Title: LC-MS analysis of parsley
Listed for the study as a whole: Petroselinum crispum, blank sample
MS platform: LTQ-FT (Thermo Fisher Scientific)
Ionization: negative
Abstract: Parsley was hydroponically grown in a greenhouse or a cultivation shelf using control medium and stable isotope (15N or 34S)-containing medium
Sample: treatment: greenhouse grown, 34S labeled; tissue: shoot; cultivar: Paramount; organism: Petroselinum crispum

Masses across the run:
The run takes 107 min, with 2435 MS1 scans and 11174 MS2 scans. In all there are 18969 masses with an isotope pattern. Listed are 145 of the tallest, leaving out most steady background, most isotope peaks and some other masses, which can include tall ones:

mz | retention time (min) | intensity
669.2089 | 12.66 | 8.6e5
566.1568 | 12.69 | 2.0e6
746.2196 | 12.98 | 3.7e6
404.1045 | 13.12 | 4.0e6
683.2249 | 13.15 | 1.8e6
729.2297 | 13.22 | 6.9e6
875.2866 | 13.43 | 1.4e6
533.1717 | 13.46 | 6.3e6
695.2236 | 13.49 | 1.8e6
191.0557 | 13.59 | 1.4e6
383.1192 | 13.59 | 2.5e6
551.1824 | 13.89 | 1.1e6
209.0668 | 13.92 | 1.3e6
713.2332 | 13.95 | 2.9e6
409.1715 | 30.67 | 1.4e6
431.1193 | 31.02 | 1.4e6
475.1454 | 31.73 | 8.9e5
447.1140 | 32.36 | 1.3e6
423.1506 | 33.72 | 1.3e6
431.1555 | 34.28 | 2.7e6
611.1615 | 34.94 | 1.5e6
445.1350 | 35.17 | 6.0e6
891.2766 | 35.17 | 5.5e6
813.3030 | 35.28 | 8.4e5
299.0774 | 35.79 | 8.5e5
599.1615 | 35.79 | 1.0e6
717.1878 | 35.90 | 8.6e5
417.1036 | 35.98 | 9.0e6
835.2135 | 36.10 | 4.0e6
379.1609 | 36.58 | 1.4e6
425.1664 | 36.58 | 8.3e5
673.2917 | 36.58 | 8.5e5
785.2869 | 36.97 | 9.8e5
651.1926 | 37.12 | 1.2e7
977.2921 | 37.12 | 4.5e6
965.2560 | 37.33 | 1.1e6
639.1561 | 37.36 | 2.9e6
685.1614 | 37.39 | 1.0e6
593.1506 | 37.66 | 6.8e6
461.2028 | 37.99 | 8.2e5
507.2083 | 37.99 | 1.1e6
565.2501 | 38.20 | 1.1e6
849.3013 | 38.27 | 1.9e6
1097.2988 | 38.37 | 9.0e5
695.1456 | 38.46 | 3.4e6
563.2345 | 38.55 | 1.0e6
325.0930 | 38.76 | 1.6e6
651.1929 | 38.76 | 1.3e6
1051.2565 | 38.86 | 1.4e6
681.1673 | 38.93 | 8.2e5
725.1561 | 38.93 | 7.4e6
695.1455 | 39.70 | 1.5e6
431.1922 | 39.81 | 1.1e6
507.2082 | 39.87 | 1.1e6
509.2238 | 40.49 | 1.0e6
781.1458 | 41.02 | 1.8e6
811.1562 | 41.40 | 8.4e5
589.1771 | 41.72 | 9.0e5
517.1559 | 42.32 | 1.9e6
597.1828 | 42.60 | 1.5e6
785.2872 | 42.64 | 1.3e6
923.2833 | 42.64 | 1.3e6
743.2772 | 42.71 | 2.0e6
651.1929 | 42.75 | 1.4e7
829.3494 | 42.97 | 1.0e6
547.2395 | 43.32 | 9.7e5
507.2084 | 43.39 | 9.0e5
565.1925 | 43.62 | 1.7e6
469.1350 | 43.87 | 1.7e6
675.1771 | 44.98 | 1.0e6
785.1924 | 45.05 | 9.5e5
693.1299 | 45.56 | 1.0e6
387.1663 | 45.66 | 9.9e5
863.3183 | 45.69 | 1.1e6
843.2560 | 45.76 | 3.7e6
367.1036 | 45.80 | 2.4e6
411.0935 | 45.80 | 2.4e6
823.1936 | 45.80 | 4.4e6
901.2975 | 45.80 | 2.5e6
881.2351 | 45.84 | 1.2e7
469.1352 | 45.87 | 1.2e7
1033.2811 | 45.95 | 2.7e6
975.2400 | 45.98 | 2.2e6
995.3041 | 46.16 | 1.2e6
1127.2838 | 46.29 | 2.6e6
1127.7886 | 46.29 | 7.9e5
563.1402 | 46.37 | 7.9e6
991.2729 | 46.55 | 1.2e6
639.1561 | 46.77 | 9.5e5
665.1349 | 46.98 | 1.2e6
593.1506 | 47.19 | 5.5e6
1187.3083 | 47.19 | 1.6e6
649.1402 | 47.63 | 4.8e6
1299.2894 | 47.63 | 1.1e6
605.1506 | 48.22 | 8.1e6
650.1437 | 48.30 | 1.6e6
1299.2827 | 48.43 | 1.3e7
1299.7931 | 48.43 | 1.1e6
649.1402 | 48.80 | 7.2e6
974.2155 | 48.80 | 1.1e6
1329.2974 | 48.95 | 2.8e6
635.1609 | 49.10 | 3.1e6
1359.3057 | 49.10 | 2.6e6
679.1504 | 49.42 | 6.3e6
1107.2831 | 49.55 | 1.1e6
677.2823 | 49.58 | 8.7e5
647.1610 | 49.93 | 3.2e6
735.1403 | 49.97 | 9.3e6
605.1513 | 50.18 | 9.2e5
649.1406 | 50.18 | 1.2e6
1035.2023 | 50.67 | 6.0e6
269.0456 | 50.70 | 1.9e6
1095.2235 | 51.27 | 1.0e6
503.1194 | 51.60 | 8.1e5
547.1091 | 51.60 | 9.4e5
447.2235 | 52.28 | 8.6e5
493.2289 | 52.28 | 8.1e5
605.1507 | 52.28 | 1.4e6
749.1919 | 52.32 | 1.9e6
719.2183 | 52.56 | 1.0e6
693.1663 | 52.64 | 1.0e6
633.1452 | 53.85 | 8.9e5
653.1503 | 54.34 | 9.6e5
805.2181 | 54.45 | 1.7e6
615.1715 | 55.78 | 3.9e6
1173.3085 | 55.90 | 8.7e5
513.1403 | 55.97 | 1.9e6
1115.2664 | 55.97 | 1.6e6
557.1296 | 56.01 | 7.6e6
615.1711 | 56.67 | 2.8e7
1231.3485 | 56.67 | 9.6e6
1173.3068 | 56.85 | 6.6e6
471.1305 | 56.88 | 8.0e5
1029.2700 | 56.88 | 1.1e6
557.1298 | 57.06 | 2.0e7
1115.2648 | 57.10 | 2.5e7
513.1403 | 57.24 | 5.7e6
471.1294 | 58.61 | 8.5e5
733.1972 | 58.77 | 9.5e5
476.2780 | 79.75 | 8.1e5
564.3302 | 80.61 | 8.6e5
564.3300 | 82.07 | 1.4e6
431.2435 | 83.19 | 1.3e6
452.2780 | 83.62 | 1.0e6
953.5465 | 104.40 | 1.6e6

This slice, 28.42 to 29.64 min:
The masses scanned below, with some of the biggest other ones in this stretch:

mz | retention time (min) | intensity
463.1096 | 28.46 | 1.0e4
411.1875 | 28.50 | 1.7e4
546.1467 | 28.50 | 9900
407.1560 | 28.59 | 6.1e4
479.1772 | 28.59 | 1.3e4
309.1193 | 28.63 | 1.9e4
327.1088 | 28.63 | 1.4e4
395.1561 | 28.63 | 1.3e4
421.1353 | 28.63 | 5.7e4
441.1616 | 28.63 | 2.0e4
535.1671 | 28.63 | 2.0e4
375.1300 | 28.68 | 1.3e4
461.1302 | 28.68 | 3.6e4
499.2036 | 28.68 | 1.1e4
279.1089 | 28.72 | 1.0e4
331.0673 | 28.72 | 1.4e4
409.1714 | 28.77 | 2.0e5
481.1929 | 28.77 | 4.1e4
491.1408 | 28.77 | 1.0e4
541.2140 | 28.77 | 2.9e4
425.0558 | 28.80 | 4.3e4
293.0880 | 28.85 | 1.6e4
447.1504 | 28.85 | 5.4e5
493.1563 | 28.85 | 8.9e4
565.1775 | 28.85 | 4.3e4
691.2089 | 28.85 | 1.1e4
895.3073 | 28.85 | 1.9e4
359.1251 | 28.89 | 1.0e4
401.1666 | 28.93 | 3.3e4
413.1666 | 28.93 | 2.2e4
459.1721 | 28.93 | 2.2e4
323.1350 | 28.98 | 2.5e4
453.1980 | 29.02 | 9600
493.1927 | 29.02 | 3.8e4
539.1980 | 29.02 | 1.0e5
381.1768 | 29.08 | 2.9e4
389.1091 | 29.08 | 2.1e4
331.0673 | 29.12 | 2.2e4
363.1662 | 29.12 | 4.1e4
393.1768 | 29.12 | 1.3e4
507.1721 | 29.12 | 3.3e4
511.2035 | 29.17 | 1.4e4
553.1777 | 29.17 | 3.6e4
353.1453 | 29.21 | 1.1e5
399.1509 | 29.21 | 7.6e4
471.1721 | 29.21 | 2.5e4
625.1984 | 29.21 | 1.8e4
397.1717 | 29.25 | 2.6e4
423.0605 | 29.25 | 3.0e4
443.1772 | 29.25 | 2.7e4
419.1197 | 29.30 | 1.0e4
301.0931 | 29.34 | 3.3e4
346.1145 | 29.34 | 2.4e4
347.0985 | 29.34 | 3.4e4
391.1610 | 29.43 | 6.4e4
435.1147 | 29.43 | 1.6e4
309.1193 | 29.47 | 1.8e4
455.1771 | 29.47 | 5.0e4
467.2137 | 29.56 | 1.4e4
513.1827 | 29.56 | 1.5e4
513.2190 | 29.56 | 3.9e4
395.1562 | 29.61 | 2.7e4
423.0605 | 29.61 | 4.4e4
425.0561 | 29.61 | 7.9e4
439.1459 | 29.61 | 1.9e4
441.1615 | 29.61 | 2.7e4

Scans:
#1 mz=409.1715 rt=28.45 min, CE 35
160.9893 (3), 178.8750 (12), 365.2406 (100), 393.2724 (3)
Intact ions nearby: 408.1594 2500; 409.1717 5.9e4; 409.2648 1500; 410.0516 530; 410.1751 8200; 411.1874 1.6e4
Composition C17H29O11-; not identified further. A better scan would help confirm this. Much of the strong signal is not assigned to this ion.

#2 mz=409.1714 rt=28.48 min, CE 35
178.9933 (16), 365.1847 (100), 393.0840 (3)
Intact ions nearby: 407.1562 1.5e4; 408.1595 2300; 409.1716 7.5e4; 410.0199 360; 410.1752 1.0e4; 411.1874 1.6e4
Composition C17H29O11-; not identified further. A better scan would help confirm this.

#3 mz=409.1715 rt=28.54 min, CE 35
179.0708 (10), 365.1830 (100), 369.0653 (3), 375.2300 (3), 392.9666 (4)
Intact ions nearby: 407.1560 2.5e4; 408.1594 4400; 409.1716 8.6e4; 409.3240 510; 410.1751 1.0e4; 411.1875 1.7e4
Composition C17H29O11-; not identified further. A better scan would help confirm this.
Fragment ions: m/z 179.0708 C10H11O3-; m/z 365.1830 C16H29O9- (loss of CO2)

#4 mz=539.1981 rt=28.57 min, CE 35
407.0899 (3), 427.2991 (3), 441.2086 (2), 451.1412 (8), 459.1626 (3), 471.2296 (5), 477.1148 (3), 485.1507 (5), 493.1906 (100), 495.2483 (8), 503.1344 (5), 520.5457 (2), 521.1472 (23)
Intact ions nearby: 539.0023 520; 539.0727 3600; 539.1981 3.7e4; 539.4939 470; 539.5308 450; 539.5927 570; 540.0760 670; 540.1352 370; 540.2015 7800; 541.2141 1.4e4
Tentative composition C22H35O15-.
Fragment ions: m/z 485.1507 C18H29O15- (loss of C4H6); m/z 493.1906 C21H33O13- (loss of CH2O2)

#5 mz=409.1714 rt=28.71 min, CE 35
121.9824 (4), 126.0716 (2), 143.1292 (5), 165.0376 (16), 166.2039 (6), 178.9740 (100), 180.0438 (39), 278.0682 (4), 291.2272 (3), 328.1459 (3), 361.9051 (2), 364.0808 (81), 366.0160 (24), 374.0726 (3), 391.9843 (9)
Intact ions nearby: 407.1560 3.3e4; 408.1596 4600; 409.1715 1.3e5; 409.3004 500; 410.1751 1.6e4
Tentative composition C17H29O11-. A better scan would help confirm this. Much of the strong signal is not assigned to this ion.

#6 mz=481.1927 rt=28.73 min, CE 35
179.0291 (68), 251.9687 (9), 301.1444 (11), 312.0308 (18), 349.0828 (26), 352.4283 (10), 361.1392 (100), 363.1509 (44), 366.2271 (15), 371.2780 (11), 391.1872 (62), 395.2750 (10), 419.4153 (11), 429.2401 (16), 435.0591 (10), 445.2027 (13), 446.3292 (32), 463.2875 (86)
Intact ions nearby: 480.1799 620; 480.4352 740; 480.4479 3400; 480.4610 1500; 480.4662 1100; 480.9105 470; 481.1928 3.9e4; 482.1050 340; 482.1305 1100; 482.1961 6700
Tentative composition C20H33O13-. A better scan would help confirm this. Much of the strong signal is not assigned to this ion.

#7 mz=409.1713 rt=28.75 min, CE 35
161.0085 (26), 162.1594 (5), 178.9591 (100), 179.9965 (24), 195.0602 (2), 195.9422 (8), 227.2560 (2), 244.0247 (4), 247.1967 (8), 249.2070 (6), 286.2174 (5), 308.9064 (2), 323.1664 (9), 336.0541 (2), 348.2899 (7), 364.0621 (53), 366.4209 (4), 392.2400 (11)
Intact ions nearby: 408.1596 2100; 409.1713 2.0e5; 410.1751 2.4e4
Tentative composition C17H29O11-. A better scan would help confirm this. Much of the strong signal is not assigned to this ion.

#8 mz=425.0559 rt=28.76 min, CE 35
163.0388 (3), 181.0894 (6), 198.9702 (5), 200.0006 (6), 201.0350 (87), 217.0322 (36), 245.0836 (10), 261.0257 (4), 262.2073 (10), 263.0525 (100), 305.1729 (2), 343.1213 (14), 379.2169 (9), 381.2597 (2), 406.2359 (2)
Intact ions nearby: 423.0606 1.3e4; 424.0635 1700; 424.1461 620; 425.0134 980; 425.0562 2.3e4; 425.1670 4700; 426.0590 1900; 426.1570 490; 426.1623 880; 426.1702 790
Formula candidates: C19H13N4O6S- 0.19.

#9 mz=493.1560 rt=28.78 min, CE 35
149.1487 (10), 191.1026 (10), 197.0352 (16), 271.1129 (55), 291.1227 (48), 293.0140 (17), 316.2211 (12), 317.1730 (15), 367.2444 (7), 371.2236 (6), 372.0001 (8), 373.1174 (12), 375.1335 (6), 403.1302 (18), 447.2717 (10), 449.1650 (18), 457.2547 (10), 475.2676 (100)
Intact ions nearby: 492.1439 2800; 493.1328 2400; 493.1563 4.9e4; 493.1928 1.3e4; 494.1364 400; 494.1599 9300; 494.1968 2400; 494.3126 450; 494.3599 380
Tentative composition C20H29O14-. Much of the strong signal is not assigned to this ion.

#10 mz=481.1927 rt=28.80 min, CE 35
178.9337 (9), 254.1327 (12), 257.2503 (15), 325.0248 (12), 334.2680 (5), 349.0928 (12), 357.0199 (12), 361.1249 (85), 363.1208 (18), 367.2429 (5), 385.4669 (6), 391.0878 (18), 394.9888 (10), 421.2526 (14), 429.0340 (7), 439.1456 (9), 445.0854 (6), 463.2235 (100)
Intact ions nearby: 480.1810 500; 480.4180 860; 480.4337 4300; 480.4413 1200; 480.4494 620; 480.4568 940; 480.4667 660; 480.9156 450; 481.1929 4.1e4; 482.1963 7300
Tentative composition C20H33O13-. A better scan would help confirm this. Much of the strong signal is not assigned to this ion.

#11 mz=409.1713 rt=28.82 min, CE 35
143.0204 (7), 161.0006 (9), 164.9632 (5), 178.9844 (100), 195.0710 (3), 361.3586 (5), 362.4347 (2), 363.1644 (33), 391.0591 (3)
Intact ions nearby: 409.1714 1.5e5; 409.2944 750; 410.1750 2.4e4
Tentative composition C17H29O11-.

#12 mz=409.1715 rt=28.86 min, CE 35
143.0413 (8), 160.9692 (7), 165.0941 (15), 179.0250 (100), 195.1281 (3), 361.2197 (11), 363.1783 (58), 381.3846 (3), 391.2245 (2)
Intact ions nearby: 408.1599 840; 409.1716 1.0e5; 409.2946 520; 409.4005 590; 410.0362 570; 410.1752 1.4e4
Tentative composition C17H29O11-. A better scan would help confirm this. Much of the strong signal is not assigned to this ion.

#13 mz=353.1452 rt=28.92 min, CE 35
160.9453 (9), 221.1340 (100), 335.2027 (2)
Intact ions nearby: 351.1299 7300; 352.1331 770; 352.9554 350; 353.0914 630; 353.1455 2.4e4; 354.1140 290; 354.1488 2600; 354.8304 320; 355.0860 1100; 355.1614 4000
Tentative composition C14H25O10-. Much of the strong signal is not assigned to this ion.

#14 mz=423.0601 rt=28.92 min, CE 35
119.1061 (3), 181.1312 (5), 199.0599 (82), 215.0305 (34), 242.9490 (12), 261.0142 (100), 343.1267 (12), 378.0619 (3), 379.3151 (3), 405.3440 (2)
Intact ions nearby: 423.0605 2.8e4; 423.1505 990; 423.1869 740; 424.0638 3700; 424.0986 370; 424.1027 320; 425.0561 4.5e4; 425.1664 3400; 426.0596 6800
Composition C15H19O12S-; not identified further. A better scan would help confirm this.

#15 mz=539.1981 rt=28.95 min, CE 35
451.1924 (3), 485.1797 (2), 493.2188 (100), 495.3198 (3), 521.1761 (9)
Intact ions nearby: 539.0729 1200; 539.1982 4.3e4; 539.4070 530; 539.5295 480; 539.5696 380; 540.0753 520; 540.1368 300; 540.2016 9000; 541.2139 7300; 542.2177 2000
No annotation.

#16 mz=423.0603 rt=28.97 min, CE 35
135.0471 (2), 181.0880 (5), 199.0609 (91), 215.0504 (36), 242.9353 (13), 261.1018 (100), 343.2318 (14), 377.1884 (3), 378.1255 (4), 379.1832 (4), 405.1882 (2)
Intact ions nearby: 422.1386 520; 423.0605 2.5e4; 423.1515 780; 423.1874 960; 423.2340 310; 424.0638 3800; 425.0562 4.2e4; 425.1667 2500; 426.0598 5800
Composition C15H19O12S-; not identified further. A better scan would help confirm this. Much of the strong signal is not assigned to this ion.

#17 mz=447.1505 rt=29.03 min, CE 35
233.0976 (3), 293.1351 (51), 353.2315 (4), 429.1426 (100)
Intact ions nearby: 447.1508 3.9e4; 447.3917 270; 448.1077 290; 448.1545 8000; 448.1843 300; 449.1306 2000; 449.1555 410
This mass peaks at the same time as that of scan 9, and together they fit one molecule, C19H28O12, as [M+HCOO]- there and [M-H]- here. Without that clue: Formula candidates: C22H28N2O4PS- 0.08.

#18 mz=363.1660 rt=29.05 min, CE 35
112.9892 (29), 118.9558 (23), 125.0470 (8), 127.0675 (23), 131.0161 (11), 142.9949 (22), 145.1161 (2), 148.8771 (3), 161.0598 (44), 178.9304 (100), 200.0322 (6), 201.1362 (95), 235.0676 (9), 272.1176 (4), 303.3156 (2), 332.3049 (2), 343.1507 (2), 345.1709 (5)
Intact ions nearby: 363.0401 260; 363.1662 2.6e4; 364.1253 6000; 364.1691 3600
Composition C16H27O9-; not identified further. A better scan would help confirm this. Much of the strong signal is not assigned to this ion.

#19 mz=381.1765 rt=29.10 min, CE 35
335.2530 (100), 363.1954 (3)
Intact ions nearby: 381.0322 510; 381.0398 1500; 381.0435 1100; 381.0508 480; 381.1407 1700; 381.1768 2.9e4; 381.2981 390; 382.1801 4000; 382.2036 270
Tentative composition C16H29O10-. A better scan would help confirm this. Much of the strong signal is not assigned to this ion.

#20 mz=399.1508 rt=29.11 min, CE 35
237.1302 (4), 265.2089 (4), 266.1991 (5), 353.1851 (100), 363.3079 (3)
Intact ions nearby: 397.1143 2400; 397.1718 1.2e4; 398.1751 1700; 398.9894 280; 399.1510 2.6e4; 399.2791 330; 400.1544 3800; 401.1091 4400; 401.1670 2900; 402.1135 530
Composition C15H27O12-; not identified further. A better scan would help confirm this. Much of the strong signal is not assigned to this ion.

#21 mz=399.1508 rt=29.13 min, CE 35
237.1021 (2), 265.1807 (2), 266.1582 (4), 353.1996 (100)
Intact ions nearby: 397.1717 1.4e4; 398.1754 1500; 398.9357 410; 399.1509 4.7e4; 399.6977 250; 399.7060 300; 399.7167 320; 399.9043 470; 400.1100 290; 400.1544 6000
Composition C15H27O12-; not identified further. A better scan would help confirm this. Much of the strong signal is not assigned to this ion.

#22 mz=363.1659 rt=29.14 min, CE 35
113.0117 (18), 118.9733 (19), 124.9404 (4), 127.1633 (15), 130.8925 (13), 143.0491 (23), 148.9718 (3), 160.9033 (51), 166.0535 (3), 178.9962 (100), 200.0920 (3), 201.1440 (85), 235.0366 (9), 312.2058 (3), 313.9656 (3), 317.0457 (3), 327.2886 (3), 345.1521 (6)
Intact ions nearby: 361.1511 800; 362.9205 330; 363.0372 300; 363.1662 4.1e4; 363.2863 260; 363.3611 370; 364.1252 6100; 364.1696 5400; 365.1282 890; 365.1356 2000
Composition C16H27O9-; not identified further. A better scan would help confirm this. Much of the strong signal is not assigned to this ion.

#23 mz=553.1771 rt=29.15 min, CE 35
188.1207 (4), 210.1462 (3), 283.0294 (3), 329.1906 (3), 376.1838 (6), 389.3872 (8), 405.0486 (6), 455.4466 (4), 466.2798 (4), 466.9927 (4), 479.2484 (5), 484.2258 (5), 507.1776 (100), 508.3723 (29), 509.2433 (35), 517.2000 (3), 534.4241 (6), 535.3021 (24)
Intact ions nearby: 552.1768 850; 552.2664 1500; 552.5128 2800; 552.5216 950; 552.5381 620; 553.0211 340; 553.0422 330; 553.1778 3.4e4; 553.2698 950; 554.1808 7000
Tentative composition C22H33O16-.

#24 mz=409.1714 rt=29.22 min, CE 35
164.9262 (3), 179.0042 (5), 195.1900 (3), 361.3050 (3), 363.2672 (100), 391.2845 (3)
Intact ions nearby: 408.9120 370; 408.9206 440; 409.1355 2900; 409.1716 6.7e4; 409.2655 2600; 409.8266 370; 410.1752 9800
Tentative composition C17H29O11-. A better scan would help confirm this. Much of the strong signal is not assigned to this ion.

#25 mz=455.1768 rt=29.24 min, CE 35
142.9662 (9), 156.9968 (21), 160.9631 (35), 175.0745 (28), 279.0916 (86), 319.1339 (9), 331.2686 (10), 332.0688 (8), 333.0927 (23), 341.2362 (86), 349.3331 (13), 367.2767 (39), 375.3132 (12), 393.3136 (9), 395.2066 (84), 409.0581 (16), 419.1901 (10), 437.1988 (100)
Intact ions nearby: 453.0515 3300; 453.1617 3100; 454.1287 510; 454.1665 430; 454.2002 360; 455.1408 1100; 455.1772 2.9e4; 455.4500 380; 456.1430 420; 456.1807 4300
Tentative composition C18H31O13-. A better scan would help confirm this. Much of the strong signal is not assigned to this ion.

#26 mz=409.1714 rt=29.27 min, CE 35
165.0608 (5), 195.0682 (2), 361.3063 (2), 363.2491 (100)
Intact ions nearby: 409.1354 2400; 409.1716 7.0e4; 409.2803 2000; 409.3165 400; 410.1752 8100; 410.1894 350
Composition C17H29O11-; not identified further. A better scan would help confirm this. Much of the strong signal is not assigned to this ion.

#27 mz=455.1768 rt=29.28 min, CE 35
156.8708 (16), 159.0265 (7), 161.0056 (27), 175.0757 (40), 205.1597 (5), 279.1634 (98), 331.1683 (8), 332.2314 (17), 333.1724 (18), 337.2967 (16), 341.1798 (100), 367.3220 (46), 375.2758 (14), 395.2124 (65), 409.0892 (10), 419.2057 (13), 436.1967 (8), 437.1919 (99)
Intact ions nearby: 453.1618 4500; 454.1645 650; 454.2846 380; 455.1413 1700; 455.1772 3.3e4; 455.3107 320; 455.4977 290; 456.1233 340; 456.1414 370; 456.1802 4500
Tentative composition C18H31O13-. A better scan would help confirm this. Much of the strong signal is not assigned to this ion.

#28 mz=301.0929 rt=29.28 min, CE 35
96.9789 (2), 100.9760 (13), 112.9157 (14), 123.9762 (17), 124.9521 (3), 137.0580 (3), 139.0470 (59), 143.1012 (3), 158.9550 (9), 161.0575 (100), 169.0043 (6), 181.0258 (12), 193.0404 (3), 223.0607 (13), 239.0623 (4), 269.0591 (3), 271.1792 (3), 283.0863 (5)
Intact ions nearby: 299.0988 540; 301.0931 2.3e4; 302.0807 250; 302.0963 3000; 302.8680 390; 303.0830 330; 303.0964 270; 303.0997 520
Tentative composition C13H17O8-. Much of the strong signal is not assigned to this ion.

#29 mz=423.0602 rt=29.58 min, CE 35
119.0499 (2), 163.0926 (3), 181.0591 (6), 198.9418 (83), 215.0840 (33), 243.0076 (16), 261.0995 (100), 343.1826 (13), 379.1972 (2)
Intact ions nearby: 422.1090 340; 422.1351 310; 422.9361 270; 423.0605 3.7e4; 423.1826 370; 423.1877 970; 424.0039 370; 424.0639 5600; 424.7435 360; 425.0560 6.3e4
Composition C15H19O12S-; not identified further. A better scan would help confirm this. Much of the strong signal is not assigned to this ion.

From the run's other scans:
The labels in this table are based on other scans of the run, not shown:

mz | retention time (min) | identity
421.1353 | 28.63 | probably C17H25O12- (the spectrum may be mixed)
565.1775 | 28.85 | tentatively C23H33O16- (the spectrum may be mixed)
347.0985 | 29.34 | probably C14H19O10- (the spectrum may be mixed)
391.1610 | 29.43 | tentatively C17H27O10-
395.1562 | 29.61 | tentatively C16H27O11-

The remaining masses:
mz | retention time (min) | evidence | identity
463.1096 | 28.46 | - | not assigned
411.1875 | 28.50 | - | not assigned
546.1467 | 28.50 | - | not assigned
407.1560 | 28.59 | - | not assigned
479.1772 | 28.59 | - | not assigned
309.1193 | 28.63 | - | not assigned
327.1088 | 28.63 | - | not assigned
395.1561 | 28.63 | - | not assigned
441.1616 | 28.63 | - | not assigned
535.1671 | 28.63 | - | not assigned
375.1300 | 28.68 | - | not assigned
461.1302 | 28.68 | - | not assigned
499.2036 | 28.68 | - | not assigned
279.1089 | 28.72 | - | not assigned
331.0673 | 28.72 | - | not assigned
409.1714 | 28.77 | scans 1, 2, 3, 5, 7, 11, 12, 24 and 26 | probably C17H29O11- (the spectrum may be mixed)
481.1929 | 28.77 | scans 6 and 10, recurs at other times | tentatively C20H33O13- (the spectrum may be mixed) (perhaps background, or a peak's tail)
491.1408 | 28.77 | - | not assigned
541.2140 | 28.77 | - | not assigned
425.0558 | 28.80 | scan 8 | not assigned
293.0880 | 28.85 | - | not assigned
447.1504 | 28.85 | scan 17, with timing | probably [M-H]- of the molecule that gives 493.1563 (tentatively C19H28O12)
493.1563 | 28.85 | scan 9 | tentatively C20H29O14- (the spectrum may be mixed), which with 447.1504 and 895.3073 fits [M+HCOO]- of C19H28O12
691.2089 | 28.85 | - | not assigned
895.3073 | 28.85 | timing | probably [2M-H]- of the molecule that gives 493.1563 (tentatively C19H28O12)
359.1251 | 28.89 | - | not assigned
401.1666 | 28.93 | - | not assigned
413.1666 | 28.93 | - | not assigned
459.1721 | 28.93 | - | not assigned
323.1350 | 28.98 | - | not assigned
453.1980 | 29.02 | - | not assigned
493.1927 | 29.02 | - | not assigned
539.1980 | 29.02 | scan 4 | tentatively C22H35O15-
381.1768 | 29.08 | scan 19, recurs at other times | tentatively C16H29O10- (the spectrum may be mixed) (perhaps background, or a peak's tail)
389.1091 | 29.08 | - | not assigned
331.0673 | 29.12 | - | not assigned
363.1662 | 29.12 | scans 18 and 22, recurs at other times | probably C16H27O9- (the spectrum may be mixed) (perhaps background, or a peak's tail)
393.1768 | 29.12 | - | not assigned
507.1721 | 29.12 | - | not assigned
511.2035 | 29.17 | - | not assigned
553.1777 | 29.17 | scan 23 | tentatively C22H33O16-
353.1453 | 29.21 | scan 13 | tentatively C14H25O10- (the spectrum may be mixed)
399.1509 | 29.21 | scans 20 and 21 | probably C15H27O12- (the spectrum may be mixed)
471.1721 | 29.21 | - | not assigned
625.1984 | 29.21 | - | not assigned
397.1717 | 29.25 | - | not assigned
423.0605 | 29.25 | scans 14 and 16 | probably C15H19O12S-
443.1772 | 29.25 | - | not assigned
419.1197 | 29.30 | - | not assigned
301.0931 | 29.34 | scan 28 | tentatively C13H17O8- (the spectrum may be mixed)
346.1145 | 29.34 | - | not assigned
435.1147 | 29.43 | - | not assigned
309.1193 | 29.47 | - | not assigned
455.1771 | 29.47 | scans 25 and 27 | tentatively C18H31O13- (the spectrum may be mixed)
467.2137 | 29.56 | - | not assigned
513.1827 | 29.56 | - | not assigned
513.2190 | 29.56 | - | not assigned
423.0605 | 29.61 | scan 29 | probably C15H19O12S- (the spectrum may be mixed)
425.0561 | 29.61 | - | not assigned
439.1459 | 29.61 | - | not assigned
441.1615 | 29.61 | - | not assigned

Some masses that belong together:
- At 28.85 min, 3 masses probably come from one molecule, C19H28O12: 493.1563 [M+HCOO]-, 447.1504 [M-H]- and 895.3073 [2M-H]-.